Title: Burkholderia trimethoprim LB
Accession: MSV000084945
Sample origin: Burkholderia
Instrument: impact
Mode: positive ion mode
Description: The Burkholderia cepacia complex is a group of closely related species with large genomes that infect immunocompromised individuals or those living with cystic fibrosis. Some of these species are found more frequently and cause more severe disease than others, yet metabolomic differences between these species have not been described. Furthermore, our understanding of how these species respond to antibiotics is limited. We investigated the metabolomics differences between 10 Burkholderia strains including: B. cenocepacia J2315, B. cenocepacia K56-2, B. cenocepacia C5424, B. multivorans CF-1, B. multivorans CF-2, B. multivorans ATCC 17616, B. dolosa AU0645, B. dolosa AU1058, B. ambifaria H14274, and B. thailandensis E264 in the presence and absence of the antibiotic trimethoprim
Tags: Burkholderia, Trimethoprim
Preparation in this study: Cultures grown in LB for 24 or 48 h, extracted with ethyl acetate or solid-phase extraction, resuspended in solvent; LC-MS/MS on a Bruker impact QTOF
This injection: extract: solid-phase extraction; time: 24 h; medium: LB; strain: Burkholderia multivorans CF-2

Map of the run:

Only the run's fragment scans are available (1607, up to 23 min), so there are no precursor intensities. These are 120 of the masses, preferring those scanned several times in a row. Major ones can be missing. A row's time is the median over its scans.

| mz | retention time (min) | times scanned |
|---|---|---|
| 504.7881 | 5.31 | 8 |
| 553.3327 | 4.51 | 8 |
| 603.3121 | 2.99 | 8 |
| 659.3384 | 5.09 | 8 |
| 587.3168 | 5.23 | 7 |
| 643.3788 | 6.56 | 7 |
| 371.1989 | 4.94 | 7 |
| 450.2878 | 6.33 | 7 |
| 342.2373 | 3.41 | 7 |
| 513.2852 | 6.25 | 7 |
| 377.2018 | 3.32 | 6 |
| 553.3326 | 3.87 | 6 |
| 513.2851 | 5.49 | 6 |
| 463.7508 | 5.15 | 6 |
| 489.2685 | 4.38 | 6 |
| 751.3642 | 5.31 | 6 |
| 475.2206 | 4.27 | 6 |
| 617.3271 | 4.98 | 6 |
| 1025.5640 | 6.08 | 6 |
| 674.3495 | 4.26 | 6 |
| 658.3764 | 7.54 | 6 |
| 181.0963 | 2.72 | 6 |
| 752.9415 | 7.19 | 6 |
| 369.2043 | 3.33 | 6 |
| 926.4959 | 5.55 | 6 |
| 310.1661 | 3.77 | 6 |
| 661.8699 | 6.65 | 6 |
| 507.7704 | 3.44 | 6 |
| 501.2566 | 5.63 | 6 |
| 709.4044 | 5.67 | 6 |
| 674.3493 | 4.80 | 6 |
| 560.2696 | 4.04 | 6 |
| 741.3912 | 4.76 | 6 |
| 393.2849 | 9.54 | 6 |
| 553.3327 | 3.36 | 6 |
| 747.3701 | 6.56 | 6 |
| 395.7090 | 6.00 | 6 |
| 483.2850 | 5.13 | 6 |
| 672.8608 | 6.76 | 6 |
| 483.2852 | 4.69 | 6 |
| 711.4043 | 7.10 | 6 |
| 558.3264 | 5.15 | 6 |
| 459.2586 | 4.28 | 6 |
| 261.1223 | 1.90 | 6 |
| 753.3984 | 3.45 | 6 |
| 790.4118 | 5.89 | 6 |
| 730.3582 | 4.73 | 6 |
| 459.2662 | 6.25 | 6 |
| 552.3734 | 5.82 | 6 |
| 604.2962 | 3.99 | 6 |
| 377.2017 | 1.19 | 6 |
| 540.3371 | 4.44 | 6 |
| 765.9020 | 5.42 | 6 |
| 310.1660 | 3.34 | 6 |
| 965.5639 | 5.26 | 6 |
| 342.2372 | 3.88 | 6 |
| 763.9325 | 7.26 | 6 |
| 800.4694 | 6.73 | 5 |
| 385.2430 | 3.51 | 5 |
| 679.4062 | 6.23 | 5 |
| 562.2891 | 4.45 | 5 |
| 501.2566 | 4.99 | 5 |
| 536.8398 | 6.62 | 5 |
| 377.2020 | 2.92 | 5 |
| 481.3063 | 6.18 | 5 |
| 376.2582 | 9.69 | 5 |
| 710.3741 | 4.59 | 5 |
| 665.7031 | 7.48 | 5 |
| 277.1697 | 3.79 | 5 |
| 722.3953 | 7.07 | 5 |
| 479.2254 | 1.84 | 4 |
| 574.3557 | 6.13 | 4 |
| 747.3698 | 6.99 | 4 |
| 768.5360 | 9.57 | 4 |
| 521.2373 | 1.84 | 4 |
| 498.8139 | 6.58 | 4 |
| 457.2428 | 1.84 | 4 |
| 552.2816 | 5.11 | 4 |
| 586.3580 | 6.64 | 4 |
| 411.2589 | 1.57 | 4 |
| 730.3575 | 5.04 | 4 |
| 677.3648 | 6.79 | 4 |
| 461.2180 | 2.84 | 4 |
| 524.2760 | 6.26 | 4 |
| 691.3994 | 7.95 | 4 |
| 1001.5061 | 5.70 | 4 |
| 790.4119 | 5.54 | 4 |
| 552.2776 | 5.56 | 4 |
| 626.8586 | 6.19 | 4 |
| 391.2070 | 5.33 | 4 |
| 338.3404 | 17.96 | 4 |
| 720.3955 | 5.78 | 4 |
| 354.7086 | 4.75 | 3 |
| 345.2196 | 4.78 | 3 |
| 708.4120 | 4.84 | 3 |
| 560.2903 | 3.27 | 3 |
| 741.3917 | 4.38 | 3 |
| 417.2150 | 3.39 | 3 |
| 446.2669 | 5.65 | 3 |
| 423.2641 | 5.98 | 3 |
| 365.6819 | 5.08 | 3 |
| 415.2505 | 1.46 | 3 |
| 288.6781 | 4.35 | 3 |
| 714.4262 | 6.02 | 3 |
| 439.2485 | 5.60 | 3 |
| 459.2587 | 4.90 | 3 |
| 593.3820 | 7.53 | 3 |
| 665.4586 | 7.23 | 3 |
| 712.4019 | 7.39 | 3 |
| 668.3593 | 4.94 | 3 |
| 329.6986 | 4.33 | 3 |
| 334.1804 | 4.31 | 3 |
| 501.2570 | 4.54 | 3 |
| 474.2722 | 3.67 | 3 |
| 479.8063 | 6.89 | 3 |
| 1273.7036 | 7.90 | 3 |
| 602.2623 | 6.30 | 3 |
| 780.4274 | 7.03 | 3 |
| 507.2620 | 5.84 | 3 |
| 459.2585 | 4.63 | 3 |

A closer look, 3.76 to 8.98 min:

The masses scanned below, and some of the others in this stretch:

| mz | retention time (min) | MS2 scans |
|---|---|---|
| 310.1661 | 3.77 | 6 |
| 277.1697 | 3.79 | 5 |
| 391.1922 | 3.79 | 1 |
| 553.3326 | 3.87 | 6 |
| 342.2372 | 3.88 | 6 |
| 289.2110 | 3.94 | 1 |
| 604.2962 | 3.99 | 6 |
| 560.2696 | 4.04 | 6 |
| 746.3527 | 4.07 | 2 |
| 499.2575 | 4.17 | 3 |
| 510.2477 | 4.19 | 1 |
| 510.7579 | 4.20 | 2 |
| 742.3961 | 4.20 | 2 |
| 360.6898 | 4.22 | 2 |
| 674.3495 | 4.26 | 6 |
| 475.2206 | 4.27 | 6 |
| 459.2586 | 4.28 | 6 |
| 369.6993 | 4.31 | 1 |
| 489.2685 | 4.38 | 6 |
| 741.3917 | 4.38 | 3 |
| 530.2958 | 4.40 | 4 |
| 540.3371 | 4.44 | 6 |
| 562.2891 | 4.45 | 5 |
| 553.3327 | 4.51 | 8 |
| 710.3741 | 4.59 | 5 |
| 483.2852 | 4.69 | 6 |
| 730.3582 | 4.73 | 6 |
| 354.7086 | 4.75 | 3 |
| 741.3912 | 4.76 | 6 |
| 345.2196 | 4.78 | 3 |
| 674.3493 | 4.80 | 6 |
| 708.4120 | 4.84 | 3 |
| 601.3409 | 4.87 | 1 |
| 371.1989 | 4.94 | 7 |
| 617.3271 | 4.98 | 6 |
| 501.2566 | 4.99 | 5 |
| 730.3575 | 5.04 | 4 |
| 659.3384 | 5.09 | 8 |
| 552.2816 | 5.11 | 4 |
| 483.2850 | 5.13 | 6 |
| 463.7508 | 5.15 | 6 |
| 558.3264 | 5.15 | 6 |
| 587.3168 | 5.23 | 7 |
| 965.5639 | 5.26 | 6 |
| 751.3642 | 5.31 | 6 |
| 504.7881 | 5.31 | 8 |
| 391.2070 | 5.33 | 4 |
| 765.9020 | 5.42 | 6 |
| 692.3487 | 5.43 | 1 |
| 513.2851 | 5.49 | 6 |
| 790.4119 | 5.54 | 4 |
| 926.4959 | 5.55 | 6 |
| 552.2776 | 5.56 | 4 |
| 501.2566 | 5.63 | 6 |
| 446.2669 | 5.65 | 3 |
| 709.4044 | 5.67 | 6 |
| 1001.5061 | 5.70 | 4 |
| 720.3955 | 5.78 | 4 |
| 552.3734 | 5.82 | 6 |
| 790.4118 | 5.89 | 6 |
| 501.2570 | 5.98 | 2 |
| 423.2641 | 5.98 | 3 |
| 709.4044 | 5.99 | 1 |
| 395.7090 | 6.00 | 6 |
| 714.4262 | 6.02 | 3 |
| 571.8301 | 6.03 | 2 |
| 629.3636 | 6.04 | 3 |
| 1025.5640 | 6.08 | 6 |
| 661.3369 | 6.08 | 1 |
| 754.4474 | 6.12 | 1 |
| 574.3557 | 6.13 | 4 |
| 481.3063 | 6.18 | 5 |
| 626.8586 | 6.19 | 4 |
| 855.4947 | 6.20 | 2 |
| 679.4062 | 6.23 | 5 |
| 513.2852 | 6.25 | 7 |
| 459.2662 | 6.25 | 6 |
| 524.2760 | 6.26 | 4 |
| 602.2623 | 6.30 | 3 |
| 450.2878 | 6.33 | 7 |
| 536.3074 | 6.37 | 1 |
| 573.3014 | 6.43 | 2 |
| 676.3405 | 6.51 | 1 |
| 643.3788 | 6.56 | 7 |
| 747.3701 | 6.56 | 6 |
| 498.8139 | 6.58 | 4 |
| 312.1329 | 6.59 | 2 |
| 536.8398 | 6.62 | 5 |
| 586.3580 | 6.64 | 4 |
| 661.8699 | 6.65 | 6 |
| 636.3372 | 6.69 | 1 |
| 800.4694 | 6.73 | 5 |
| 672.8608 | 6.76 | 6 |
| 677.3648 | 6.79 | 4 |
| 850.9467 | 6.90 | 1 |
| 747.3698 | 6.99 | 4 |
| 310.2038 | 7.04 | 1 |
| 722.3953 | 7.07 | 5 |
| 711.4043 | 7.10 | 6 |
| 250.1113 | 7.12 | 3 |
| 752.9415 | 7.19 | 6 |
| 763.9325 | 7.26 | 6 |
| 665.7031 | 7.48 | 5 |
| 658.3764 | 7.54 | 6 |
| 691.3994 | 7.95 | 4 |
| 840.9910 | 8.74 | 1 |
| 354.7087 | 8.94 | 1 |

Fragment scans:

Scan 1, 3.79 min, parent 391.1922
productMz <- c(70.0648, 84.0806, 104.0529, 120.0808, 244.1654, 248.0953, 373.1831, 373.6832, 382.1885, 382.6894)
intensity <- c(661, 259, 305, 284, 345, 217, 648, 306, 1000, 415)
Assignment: Neutral losses: H2O to 373.1831. Small ions: 84.0806 C5H10N+, 70.0648 C4H8N+. Often a marker: 84.0806 (lysine or pipecolate immonium), 70.0648 (proline immonium); isomers are possible.

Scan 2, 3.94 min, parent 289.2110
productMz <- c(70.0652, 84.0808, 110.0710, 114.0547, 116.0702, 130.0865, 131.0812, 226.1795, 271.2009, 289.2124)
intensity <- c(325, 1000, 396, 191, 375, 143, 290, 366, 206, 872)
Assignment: Ion formula C14H29N2O4+; adduct and structure open. (p = 1.00). Likely class: Carboxylic acids and derivatives.
Peak formulas, by exact mass:
  289.2124 C14H29N2O4+ precursor
  271.2009 C14H27N2O3+ loss of H2O
  226.1795 C13H24NO2+ loss of CH5NO2
  131.0812 C5H11N2O2+
  130.0865 C6H12NO2+
  116.0702 C5H10NO2+
  114.0547 C5H8NO2+
  84.0808 C5H10N+
  70.0652 C4H8N+

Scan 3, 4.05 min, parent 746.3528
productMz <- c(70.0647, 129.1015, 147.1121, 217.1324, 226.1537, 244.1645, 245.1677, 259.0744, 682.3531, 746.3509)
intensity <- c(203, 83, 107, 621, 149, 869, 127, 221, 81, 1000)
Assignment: Ion C35H52N7O9S+, likely [M+H]+ of C35H51N7O9S; structure open. (p = 0.93). Likely class: Polypeptides.
Structure candidates for C35H51N7O9S [M+H]+, most likely first:
  21% CS(=O)CCC(NC(=O)C1CCC(=O)N1)C(=O)N1CCCC1C(=O)NC(Cc1ccccc1)C(=O)N1CCCC1C(=O)NC(CCCCN)C(=O)O (in silico)
  79% not listed
Peak formulas, by exact mass:
  746.3509 C35H52N7O9S+ precursor
  682.3531 C34H48N7O8+ loss of CH4OS
  244.1645 C11H22N3O3+
  147.1121 C6H15N2O2+
  129.1015 C6H13N2O+
  70.0647 C4H8N+

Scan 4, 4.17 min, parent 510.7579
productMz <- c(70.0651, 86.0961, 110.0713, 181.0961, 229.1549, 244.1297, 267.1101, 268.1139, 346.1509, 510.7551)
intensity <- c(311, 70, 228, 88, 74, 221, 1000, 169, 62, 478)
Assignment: Small ions: 110.0713 C5H8N3+, 86.0961 C5H12N+, 70.0651 C4H8N+. Often a marker: 110.0713 (histidine immonium), 70.0651 (proline immonium); isomers are possible.

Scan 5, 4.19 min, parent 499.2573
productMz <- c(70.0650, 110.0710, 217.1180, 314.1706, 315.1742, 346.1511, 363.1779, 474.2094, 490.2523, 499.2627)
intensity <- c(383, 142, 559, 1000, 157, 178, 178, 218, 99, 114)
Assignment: Small ions: 110.0710 C5H8N3+, 70.0650 C4H8N+. Often a marker: 70.0650 (proline immonium); isomers are possible.

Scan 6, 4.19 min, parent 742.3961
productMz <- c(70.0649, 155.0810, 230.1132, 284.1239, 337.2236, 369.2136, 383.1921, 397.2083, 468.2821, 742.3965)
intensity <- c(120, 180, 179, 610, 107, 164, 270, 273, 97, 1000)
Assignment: Small ions: 70.0649 C4H8N+. Often a marker: 70.0649 (proline immonium); isomers are possible.

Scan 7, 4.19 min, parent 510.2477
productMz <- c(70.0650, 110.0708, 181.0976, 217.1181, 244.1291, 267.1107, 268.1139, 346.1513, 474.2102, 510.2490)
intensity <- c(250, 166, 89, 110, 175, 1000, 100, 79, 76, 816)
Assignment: Ion formula probably C30H32N5O3+. Another ion of the same compound would help confirm this. (p = 0.71).
Peak formulas, by exact mass:
  510.2490 C30H32N5O3+ precursor
  267.1107 C14H13N5O+•
  181.0976 C9H13N2O2+
  110.0708 C5H8N3+
  70.0650 C4H8N+

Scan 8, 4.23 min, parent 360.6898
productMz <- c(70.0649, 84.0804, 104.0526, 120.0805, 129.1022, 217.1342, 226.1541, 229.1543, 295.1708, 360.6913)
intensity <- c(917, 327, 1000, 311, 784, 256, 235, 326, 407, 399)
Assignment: Small ions: 129.1022 C6H13N2O+, 84.0804 C5H10N+, 70.0649 C4H8N+. Often a marker: 84.0804 (lysine or pipecolate immonium), 70.0649 (proline immonium); isomers are possible.

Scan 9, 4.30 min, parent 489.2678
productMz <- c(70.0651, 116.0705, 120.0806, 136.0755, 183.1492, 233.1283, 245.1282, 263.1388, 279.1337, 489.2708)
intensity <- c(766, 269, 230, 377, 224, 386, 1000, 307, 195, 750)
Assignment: Tentatively CC(C)CC(N)C(=O)N1CCCC1C(=O)NC(Cc1ccc(O)cc1)C(=O)N1CCCC1C(=O)O or a related isomer (C25H36N4O6, [M+H]+). (p = 0.52). Likely class: Polypeptides.
Structure candidates for C25H36N4O6 [M+H]+, most likely first:
  11% CC(C)CC(N)C(=O)N1CCCC1C(=O)NC(Cc1ccc(O)cc1)C(=O)N1CCCC1C(=O)O
  89% not listed
Peak formulas, by exact mass:
  489.2708 C25H37N4O6+ precursor
  279.1337 C14H19N2O4+
  263.1388 C14H19N2O3+
  245.1282 C14H17N2O2+
  233.1283 C13H17N2O2+
  136.0755 C8H10NO+
  116.0705 C5H10NO2+
  70.0651 C4H8N+

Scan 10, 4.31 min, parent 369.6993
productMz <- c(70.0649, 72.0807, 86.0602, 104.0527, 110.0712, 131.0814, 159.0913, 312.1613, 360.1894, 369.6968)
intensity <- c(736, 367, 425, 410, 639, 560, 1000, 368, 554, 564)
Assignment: Small ions: 159.0913 C10H11N2+, 131.0814 C5H11N2O2+, 110.0712 C5H8N3+, 86.0602 C4H8NO+, 72.0807 C4H10N+, 70.0649 C4H8N+. Often a marker: 159.0913 (tryptophan immonium), 110.0712 (histidine immonium), 70.0649 (proline immonium); isomers are possible.

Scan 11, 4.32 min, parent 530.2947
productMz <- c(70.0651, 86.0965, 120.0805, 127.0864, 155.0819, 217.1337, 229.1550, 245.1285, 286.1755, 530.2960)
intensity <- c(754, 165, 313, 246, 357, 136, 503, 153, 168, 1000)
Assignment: Tentatively CCC(C)C(NC(=O)C1CCCN1C(=O)CNC(=O)C1CCCN1C(=O)C(N)Cc1ccccc1)C(=O)O or a related isomer (C27H39N5O6, [M+H]+). (p = 0.53). Likely class: Polypeptides.
Structure candidates for C27H39N5O6 [M+H]+, most likely first:
  40% CCC(C)C(NC(=O)C1CCCN1C(=O)CNC(=O)C1CCCN1C(=O)C(N)Cc1ccccc1)C(=O)O
  4% CC(C)CC(NC(=O)C1CCCN1C(=O)CNC(=O)C1CCCN1C(=O)C(N)Cc1ccccc1)C(=O)O (in silico)
  56% not listed
Peak formulas, by exact mass:
  530.2960 C27H40N5O6+ precursor
  286.1755 C13H24N3O4+
  245.1285 C14H17N2O2+
  217.1337 C13H17N2O+
  155.0819 C7H11N2O2+
  127.0864 C6H11N2O+
  86.0965 C5H12N+
  70.0651 C4H8N+

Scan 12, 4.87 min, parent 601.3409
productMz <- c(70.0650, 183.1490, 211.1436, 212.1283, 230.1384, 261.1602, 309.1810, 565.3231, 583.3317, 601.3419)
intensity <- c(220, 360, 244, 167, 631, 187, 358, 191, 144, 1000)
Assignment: Neutral losses: H2O to 583.3317, 2 H2O to 565.3231. Small ions: 70.0650 C4H8N+. Often a marker: 70.0650 (proline immonium); isomers are possible. Ranked ion formulas (unconfirmed): C28H49N4O10+ 0.33.

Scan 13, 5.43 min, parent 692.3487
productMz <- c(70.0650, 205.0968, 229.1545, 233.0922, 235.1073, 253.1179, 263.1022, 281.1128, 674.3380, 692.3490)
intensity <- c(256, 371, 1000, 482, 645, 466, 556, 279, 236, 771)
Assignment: Small ions: 70.0650 C4H8N+. Often a marker: 70.0650 (proline immonium); isomers are possible.

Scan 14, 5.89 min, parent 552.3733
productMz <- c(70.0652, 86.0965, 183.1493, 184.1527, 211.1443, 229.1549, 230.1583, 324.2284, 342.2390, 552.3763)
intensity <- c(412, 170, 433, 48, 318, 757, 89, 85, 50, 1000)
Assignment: Ion C28H50N5O6+, likely [M+H]+ of C28H49N5O6; structure open. (p = 0.93). Likely class: Carboxylic acids and derivatives.
Structure candidates for C28H49N5O6 [M+H]+, most likely first:
  23% CC(C)CC(N)C(=O)N1CCCC1C(=O)NC(CC(C)C)C(=O)N1CCCC1C(=O)NC(CC(C)C)C(=O)O
  8% CCC(C)C(N)C(=O)N1CCCC1C(=O)NC(C(=O)N1CCCC1C(=O)NC(C(=O)O)C(C)CC)C(C)CC (in silico)
  69% not listed
Peak formulas, by exact mass:
  552.3763 C28H50N5O6+ precursor
  342.2390 C17H32N3O4+
  324.2284 C17H30N3O3+
  86.0965 C5H12N+
  70.0652 C4H8N+

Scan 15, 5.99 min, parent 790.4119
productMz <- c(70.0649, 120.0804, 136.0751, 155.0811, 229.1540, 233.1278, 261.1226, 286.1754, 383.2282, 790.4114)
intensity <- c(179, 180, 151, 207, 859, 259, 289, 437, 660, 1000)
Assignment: [M+H]+ of C41H55N7O9; probably CCC(C)C(NC(=O)C1CCCN1C(=O)CNC(=O)C1CCCN1C(=O)C(Cc1ccccc1)NC(=O)C1CCCN1C(=O)C(N)Cc1ccc(O)cc1)C(=O)O or a near isomer. (p = 0.73).
Peak formulas, by exact mass:
  790.4114 C41H56N7O9+ precursor
  286.1754 C13H24N3O4+
  261.1226 C14H17N2O3+
  233.1278 C13H17N2O2+
  155.0811 C7H11N2O2+
  136.0751 C8H10NO+
  70.0649 C4H8N+

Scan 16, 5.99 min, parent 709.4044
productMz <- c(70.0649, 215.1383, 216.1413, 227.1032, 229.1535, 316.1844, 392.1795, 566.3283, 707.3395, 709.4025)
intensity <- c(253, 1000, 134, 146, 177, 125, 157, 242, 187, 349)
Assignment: Small ions: 70.0649 C4H8N+. Often a marker: 70.0649 (proline immonium); isomers are possible. Ranked ion formulas (unconfirmed): C41H61N2O4S2+ 0.09.

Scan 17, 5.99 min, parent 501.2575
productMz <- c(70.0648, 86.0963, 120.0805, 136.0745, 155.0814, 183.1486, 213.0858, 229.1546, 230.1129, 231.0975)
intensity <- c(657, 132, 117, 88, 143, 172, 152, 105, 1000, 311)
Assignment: Small ions: 155.0814 C7H11N2O2+, 86.0963 C5H12N+, 70.0648 C4H8N+. Often a marker: 70.0648 (proline immonium); isomers are possible.

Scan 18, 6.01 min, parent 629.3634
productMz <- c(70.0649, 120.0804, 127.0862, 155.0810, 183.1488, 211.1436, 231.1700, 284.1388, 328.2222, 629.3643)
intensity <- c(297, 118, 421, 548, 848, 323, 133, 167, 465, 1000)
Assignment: Ion C32H49N6O7+, likely [M+H]+ of C32H48N6O7; structure open. (p = 1.00). Likely class: Polypeptides.
Structure candidates for C32H48N6O7 [M+H]+, most likely first:
  44% CCC(C)C(NC(=O)C1CCCN1C(=O)C(Cc1ccccc1)NC(=O)C1CCCN1C(=O)CN)C(=O)NC(C(=O)O)C(C)C
  7% CC(C)CC(NC(=O)C1CCCN1C(=O)C(Cc1ccccc1)NC(=O)C1CCCN1C(=O)CN)C(=O)NC(C(=O)O)C(C)C (in silico)
  49% not listed
Peak formulas, by exact mass:
  328.2222 C16H30N3O4+
  284.1388 C16H18N3O2+
  231.1700 C11H23N2O3+
  155.0810 C7H11N2O2+
  127.0862 C6H11N2O+
  70.0649 C4H8N+

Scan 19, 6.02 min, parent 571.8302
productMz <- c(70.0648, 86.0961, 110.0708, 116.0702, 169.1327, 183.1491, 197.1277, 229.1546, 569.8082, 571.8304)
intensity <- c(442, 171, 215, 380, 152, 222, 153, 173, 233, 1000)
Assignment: Small ions: 116.0702 C5H10NO2+, 110.0708 C5H8N3+, 86.0961 C5H12N+, 70.0648 C4H8N+. Often a marker: 110.0708 (histidine immonium), 86.0961 (leucine or isoleucine immonium), 70.0648 (proline immonium); isomers are possible.

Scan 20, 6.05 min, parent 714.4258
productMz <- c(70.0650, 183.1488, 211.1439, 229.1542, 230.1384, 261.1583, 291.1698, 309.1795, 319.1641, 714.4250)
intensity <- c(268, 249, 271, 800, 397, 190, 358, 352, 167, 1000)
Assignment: Small ions: 70.0650 C4H8N+. Often a marker: 70.0650 (proline immonium); isomers are possible. Ranked ion formulas (unconfirmed): C46H56N3O4+ 0.08.

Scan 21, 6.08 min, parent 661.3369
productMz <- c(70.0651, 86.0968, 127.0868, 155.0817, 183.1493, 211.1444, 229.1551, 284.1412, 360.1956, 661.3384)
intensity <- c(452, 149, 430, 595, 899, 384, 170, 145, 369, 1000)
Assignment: Ion C32H49N6O7S+, likely [M+H]+ of C32H48N6O7S; structure open. (p = 0.96). Likely class: Polypeptides.
Structure candidates for C32H48N6O7S [M+H]+, most likely first:
  16% CSCCC(NC(=O)C(CC(C)C)NC(=O)C1CCCN1C(=O)C(Cc1ccccc1)NC(=O)C1CCCN1C(=O)CN)C(=O)O (in silico)
  5% CCC(C)C(NC(=O)C1CCCN1C(=O)C(Cc1ccccc1)NC(=O)C1CCCN1C(=O)CN)C(=O)NC(CCSC)C(=O)O (in silico)
  79% not listed
Peak formulas, by exact mass:
  661.3384 C32H49N6O7S+ precursor
  155.0817 C7H11N2O2+
  127.0868 C6H11N2O+
  86.0968 C5H12N+
  70.0651 C4H8N+

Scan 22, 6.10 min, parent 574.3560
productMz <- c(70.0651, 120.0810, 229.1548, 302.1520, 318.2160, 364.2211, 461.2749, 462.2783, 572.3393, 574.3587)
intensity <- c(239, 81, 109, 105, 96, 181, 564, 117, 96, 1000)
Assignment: Ion C28H49N5NaO6+, likely [M+Na]+ of C28H49N5O6; structure open. (p = 0.96).
Structure candidates for C28H49N5O6 [M+Na]+, most likely first:
  9% CCC(C)C(N)C(=O)N1CCCC1C(=O)NC(C(=O)N1CCCC1C(=O)NC(C(=O)O)C(C)CC)C(C)CC (in silico)
  5% CC(C)CC(N)C(=O)N1CCCC1C(=O)NC(CC(C)C)C(=O)N1CCCC1C(=O)NC(CC(C)C)C(=O)O
  86% not listed
Peak formulas, by exact mass:
  574.3587 C28H49N5NaO6+ precursor
  70.0651 C4H8N+

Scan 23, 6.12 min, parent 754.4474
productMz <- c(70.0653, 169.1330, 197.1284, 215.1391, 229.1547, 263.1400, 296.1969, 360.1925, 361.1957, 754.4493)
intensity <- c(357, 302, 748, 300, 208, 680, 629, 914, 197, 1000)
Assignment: Ion C39H60N7O8+, likely [M+H]+ of C39H59N7O8; structure open. (p = 0.91). Likely class: Polypeptides.
Structure candidates for C39H59N7O8 [M+H]+, most likely first:
  12% CC(C)C(N)C(=O)N1CCCC1C(=O)NC(C(=O)NC(C(=O)N1CCCC1C(=O)N1CCCC1C(=O)NC(Cc1ccccc1)C(=O)O)C(C)C)C(C)C (in silico)
  88% not listed
Peak formulas, by exact mass:
  754.4493 C39H60N7O8+ precursor
  296.1969 C15H26N3O3+
  263.1400 C14H19N2O3+
  215.1391 C10H19N2O3+
  197.1284 C10H17N2O2+
  169.1330 C9H17N2O+
  70.0653 C4H8N+

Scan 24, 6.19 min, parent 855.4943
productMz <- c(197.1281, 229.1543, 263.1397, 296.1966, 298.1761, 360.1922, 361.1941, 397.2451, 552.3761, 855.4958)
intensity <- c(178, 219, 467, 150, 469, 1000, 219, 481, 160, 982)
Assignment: Ion C43H67N8O10+, likely [M+H]+ of C43H66N8O10; structure open. (p = 0.98). Likely class: Polypeptides.
Structure candidates for C43H66N8O10 [M+H]+, most likely first:
  46% CC(C)C(NC(=O)C(NC(=O)C1CCCN1C(=O)C(N)C(C)O)C(C)C)C(=O)NC(C(=O)N1CCCC1C(=O)N1CCCC1C(=O)NC(Cc1ccccc1)C(=O)O)C(C)C
  54% not listed
Peak formulas, by exact mass:
  855.4958 C43H67N8O10+ precursor
  296.1966 C15H26N3O3+
  263.1397 C14H19N2O3+
  197.1281 C10H17N2O2+

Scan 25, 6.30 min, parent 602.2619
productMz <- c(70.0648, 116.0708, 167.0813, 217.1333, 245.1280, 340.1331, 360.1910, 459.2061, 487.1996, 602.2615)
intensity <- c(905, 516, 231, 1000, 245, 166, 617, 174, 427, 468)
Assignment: Ion C29H40N5O7S+, likely [M+H]+ of C29H39N5O7S; structure open. (p = 0.99). Likely class: Polypeptides.
Structure candidates for C29H39N5O7S [M+H]+, most likely first:
  17% CSCCC(NC(=O)C1CCC(=O)N1)C(=O)N1CCCC1C(=O)NC(Cc1ccccc1)C(=O)N1CCCC1C(=O)O (in silico)
  83% not listed
Peak formulas, by exact mass:
  602.2615 C29H40N5O7S+ precursor
  487.1996 C24H31N4O5S+
  459.2061 C23H31N4O4S+
  340.1331 C15H22N3O4S+
  245.1280 C14H17N2O2+
  217.1333 C13H17N2O+
  167.0813 C8H11N2O2+
  116.0708 C5H10NO2+
  70.0648 C4H8N+

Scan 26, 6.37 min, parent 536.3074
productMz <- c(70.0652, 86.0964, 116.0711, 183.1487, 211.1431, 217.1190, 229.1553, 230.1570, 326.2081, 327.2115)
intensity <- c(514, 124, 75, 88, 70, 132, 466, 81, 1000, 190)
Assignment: Ion C26H42N5O7+, likely [M+H]+ of C26H41N5O7; structure open. (p = 0.96). Likely class: Polypeptides.
Structure candidates for C26H41N5O7 [M+H]+, most likely first:
  8% CC(C)CC(NC(=O)C1CCCN1C(=O)C1CCCN1C(=O)C(NC(=O)C1CCC(=O)N1)C(C)C)C(=O)O (in silico)
  5% CCC(C)C(NC(=O)C1CCCN1C(=O)C1CCCN1C(=O)C(NC(=O)C1CCC(=O)N1)C(C)C)C(=O)O (in silico)
  87% not listed
Peak formulas, by exact mass:
  326.2081 C16H28N3O4+
  217.1190 C9H17N2O4+
  116.0711 C5H10NO2+
  86.0964 C5H12N+
  70.0652 C4H8N+

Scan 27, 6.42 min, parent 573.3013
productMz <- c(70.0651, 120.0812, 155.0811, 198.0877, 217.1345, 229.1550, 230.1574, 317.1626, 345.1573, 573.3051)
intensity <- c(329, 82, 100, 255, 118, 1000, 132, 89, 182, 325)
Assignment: Ion C28H41N6O7+, likely [M+H]+ of C28H40N6O7; structure open. (p = 0.97).
Peak formulas, by exact mass:
  573.3051 C28H41N6O7+ precursor
  345.1573 C19H23NO5+•
  198.0877 C8H12N3O3+
  155.0811 C7H11N2O2+
  70.0651 C4H8N+

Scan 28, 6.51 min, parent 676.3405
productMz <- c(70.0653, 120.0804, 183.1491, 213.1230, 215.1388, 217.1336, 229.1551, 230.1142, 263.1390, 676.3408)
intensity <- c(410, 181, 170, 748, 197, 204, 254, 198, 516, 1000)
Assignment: Small ions: 70.0653 C4H8N+. Often a marker: 70.0653 (proline immonium); isomers are possible.

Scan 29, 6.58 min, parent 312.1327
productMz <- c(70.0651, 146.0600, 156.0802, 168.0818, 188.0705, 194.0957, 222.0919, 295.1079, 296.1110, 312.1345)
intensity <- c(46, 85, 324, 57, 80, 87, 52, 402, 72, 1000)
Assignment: Ion formula C17H18N3O3+; adduct and structure open. (p = 0.99).
Peak formulas, by exact mass:
  312.1345 C17H18N3O3+ precursor
  295.1079 C17H15N2O3+ loss of NH3
  222.0919 C15H12NO+ loss of C2H6N2O2
  194.0957 C14H12N+
  188.0705 C11H10NO2+
  156.0802 C11H10N+
  146.0600 C9H8NO+
  70.0651 C4H8N+

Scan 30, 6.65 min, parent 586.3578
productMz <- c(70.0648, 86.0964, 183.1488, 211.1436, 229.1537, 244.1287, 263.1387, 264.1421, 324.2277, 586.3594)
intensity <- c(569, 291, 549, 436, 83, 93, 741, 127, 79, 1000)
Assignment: Ion C31H48N5O6+, likely [M+H]+ of C31H47N5O6; structure open. (p = 1.00).
Structure candidates for C31H47N5O6 [M+H]+, most likely first:
  27% CC(C)CC(N)C(=O)N1CCCC1C(=O)NC(CC(C)C)C(=O)N1CCCC1C(=O)NC(Cc1ccccc1)C(=O)O
  6% CCC(C)C(NC(=O)C1CCCN1C(=O)C(N)CC(C)C)C(=O)N1CCCC1C(=O)NC(Cc1ccccc1)C(=O)O (in silico)
  3% CCC(C)C(N)C(=O)N1CCCC1C(=O)NC(CC(C)C)C(=O)N1CCCC1C(=O)NC(Cc1ccccc1)C(=O)O (in silico)
  64% not listed
Peak formulas, by exact mass:
  586.3594 C31H48N5O6+ precursor
  324.2277 C17H30N3O3+
  263.1387 C14H19N2O3+
  244.1287 C10H18N3O4+
  86.0964 C5H12N+
  70.0648 C4H8N+

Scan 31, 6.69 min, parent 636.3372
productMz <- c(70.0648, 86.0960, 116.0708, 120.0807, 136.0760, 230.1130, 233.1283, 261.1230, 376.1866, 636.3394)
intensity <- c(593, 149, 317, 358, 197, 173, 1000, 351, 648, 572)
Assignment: Ion C34H46N5O7+, likely [M+H]+ of C34H45N5O7; structure open. (p = 0.96).
Structure candidates for C34H45N5O7 [M+H]+, most likely first:
  7% CCC(C)C(NC(=O)C(N)Cc1ccccc1)C(=O)N1CCCC1C(=O)NC(Cc1ccc(O)cc1)C(=O)N1CCCC1C(=O)O (in silico)
  3% CC(C)CC(NC(=O)C(N)Cc1ccccc1)C(=O)N1CCCC1C(=O)NC(Cc1ccc(O)cc1)C(=O)N1CCCC1C(=O)O (in silico)
  90% not listed
Peak formulas, by exact mass:
  636.3394 C34H46N5O7+ precursor
  376.1866 C19H26N3O5+
  261.1230 C14H17N2O3+
  233.1283 C13H17N2O2+
  230.1130 C9H16N3O4+
  136.0760 C8H10NO+
  116.0708 C5H10NO2+
  86.0960 C5H12N+
  70.0648 C4H8N+

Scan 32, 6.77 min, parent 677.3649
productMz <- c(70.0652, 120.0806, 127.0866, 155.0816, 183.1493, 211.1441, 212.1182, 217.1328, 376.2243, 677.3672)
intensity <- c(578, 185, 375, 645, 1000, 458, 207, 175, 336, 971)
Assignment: Ion C36H49N6O7+, likely [M+H]+ of C36H48N6O7; structure open. (p = 0.92). Likely class: Polypeptides.
Structure candidates for C36H48N6O7 [M+H]+, most likely first:
  11% CC(C)CC(NC(=O)C1CCCN1C(=O)C(Cc1ccccc1)NC(=O)C1CCCN1C(=O)CN)C(=O)NC(Cc1ccccc1)C(=O)O (in silico)
  5% CCC(C)C(NC(=O)C1CCCN1C(=O)C(Cc1ccccc1)NC(=O)C1CCCN1C(=O)CN)C(=O)NC(Cc1ccccc1)C(=O)O (in silico)
  84% not listed
Peak formulas, by exact mass:
  677.3672 C36H49N6O7+ precursor
  217.1328 C13H17N2O+
  212.1182 C13H14N3+
  155.0816 C7H11N2O2+
  127.0866 C6H11N2O+
  70.0652 C4H8N+

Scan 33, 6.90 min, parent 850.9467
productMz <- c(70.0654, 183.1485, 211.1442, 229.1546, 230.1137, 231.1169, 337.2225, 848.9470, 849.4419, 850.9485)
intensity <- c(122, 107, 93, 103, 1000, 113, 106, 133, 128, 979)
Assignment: Small ions: 70.0654 C4H8N+.

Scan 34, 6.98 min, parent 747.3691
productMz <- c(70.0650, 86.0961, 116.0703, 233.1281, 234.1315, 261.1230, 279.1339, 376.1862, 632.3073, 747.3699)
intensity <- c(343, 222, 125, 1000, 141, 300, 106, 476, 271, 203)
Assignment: Ion C39H51N6O9+, likely [M+H]+ of C39H50N6O9; structure open. (p = 0.99). Likely class: Polypeptides.
Structure candidates for C39H50N6O9 [M+H]+, most likely first:
  16% CC(C)CC(NC(=O)C(Cc1ccccc1)NC(=O)C1CCC(=O)N1)C(=O)N1CCCC1C(=O)NC(Cc1ccc(O)cc1)C(=O)N1CCCC1C(=O)O (in silico)
  84% not listed
Peak formulas, by exact mass:
  747.3699 C39H51N6O9+ precursor
  632.3073 C34H42N5O7+
  376.1862 C19H26N3O5+
  261.1230 C14H17N2O3+
  233.1281 C13H17N2O2+
  116.0703 C5H10NO2+
  86.0961 C5H12N+
  70.0650 C4H8N+

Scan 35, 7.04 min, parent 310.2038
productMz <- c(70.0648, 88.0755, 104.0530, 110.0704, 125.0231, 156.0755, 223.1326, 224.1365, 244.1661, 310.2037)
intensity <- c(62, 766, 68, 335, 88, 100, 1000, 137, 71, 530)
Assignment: Small ions: 110.0704 C5H8N3+, 88.0755 C4H10NO+, 70.0648 C4H8N+. Often a marker: 110.0704 (histidine immonium); isomers are possible.

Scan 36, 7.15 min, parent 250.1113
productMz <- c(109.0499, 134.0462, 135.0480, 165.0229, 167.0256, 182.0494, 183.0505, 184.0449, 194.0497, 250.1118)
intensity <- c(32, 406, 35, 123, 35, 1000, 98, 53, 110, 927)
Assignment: Ion C11H16N5S+, likely [M+H]+ of C11H15N5S; structure open. (p = 0.98). Likely class: Imidazopyrimidines.
Structure candidates for C11H15N5S [M+H]+, most likely first:
  34% N-(3-methylbut-2-enyl)-2-methylsulfanyl-7H-purin-6-amine, CSc1nc(NCC=C(C)C)c2[nH]cnc2n1
  66% not listed
Peak formulas, by exact mass:
  250.1118 C11H16N5S+ precursor
  194.0497 C7H8N5S+ loss of C4H8
  182.0494 C6H8N5S+ loss of C5H8
  165.0229 C6H5N4S+ loss of C5H11N
  134.0462 C5H4N5+

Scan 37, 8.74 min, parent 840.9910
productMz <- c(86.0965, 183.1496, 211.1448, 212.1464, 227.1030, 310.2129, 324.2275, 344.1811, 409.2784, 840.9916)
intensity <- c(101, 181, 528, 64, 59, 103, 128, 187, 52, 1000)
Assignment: Small ions: 86.0965 C5H12N+. Often a marker: 86.0965 (leucine or isoleucine immonium); isomers are possible.

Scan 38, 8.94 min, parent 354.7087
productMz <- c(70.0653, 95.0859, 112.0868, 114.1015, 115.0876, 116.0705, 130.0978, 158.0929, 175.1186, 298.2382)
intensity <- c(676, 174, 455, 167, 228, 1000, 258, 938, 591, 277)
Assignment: Small ions: 116.0705 C5H10NO2+, 112.0868 C5H10N3+, 95.0859 C7H11+, 70.0653 C4H8N+. Often a marker: 70.0653 (proline immonium); isomers are possible.

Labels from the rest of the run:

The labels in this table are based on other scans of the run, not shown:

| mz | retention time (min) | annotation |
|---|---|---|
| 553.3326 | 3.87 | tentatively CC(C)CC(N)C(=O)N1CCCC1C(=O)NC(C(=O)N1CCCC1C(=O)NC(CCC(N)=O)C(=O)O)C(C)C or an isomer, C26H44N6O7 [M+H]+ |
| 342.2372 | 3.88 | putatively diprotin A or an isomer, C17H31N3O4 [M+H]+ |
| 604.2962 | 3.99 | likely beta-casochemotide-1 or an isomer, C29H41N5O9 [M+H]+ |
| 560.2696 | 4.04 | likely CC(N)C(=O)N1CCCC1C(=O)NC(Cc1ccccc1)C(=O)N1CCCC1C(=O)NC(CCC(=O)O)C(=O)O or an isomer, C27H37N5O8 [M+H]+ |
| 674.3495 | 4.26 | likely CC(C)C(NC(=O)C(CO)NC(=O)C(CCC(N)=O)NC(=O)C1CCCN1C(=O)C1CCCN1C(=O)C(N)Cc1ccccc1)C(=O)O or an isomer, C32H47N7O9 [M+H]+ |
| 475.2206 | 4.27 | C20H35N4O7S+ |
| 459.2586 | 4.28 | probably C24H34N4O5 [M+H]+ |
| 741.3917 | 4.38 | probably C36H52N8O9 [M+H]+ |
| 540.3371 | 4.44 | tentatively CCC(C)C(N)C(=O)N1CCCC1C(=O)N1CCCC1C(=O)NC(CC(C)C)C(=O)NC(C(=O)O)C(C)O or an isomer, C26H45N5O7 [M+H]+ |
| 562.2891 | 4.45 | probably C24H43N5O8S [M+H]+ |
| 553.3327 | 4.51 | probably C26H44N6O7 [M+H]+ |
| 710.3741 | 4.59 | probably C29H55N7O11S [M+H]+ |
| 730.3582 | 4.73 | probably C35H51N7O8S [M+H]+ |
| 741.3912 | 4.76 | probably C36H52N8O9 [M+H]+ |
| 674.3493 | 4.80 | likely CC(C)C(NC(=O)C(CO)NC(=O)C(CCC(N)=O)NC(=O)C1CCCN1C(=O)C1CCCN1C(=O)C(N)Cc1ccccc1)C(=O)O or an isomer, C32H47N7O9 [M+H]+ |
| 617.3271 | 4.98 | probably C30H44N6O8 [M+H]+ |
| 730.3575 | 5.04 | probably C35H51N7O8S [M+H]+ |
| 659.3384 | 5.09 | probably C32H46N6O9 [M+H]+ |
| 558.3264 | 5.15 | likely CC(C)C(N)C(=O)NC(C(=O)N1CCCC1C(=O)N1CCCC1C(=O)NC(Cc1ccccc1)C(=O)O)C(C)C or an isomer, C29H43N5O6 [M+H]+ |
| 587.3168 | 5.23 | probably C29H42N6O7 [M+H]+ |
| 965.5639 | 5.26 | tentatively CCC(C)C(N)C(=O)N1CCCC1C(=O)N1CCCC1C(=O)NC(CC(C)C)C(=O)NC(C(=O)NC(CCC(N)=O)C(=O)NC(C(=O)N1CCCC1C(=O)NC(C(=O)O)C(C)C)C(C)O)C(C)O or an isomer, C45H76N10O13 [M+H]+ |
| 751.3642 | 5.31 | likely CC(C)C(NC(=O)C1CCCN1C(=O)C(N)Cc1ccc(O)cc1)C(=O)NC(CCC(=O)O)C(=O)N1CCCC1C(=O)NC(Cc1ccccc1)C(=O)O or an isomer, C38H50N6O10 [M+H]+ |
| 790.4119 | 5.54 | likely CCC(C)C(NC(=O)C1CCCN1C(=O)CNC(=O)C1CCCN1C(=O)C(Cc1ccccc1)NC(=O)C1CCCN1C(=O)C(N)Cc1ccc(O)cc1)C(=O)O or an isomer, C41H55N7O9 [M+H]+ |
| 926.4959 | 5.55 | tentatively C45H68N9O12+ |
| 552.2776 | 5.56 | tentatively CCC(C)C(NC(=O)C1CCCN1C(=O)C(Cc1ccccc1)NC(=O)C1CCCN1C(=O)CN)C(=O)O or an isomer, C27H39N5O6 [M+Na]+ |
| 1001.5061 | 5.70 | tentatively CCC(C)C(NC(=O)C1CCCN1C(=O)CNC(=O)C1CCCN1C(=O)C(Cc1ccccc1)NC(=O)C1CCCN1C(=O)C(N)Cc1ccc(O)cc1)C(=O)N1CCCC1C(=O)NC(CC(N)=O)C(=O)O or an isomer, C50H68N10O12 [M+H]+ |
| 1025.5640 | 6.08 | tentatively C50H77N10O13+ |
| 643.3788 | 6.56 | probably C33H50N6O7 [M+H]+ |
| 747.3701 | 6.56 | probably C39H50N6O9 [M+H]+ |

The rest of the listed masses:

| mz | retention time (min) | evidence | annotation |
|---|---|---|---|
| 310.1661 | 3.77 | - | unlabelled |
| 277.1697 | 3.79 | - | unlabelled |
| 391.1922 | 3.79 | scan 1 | unlabelled |
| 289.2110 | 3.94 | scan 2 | C14H29N2O4+ |
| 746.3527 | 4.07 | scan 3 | probably C35H51N7O9S [M+H]+ |
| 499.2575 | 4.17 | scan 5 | unlabelled |
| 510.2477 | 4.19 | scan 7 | tentatively C30H32N5O3+ |
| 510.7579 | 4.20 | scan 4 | unlabelled |
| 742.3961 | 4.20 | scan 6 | unlabelled |
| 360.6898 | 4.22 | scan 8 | unlabelled |
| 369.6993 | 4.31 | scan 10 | unlabelled |
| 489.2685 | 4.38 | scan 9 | tentatively CC(C)CC(N)C(=O)N1CCCC1C(=O)NC(Cc1ccc(O)cc1)C(=O)N1CCCC1C(=O)O or an isomer, C25H36N4O6 [M+H]+ |
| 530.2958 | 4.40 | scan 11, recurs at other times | tentatively CCC(C)C(NC(=O)C1CCCN1C(=O)CNC(=O)C1CCCN1C(=O)C(N)Cc1ccccc1)C(=O)O or an isomer, C27H39N5O6 [M+H]+ (perhaps background, or a peak's tail) |
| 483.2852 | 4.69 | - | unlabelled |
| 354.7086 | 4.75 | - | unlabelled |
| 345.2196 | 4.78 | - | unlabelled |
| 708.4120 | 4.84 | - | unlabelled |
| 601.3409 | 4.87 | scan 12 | unlabelled |
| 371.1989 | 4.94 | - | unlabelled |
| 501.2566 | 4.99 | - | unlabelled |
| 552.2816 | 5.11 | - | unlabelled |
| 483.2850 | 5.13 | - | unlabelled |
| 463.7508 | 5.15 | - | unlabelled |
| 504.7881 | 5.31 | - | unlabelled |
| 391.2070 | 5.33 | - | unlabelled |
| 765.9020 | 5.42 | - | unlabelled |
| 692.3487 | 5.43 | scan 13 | unlabelled |
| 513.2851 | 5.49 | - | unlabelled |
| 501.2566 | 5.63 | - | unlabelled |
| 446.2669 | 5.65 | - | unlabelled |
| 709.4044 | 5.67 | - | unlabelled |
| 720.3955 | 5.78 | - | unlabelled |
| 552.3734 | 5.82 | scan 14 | probably C28H49N5O6 [M+H]+ |
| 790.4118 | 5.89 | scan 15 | likely CCC(C)C(NC(=O)C1CCCN1C(=O)CNC(=O)C1CCCN1C(=O)C(Cc1ccccc1)NC(=O)C1CCCN1C(=O)C(N)Cc1ccc(O)cc1)C(=O)O or an isomer, C41H55N7O9 [M+H]+ |
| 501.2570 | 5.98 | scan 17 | unlabelled |
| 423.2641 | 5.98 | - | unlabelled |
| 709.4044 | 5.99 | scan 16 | unlabelled |
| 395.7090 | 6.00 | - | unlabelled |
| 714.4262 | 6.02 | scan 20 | unlabelled |
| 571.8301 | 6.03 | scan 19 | unlabelled |
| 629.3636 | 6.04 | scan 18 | probably C32H48N6O7 [M+H]+ |
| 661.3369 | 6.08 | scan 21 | probably C32H48N6O7S [M+H]+ |
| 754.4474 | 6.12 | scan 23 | probably C39H59N7O8 [M+H]+ |
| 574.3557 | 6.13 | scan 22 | probably C28H49N5O6 [M+Na]+ |
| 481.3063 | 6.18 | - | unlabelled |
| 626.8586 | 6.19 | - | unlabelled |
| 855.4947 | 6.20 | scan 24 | probably C43H66N8O10 [M+H]+ |
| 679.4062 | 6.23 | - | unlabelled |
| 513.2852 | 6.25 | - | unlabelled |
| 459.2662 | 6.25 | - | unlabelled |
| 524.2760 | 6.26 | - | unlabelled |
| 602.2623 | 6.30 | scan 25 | probably C29H39N5O7S [M+H]+ |
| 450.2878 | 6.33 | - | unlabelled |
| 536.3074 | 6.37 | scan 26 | probably C26H41N5O7 [M+H]+ |
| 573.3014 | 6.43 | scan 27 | probably C28H40N6O7 [M+H]+ |
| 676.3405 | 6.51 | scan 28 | unlabelled |
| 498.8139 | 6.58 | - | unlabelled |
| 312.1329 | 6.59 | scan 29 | C17H18N3O3+ |
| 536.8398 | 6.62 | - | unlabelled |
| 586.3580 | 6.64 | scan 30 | probably C31H47N5O6 [M+H]+ |
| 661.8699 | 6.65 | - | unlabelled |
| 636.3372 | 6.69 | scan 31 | probably C34H45N5O7 [M+H]+ |
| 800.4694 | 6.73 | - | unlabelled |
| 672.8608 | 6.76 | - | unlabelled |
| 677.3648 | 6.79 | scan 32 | probably C36H48N6O7 [M+H]+ |
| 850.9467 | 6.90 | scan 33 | unlabelled |
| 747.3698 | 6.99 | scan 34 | probably C39H50N6O9 [M+H]+ |
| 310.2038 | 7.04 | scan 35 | unlabelled |
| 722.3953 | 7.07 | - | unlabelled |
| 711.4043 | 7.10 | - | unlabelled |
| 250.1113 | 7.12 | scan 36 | probably C11H15N5S [M+H]+ |
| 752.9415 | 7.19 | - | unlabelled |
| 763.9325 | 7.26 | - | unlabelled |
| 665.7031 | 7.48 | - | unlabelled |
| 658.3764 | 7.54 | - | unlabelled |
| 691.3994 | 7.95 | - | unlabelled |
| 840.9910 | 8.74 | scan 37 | unlabelled |
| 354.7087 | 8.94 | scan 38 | unlabelled |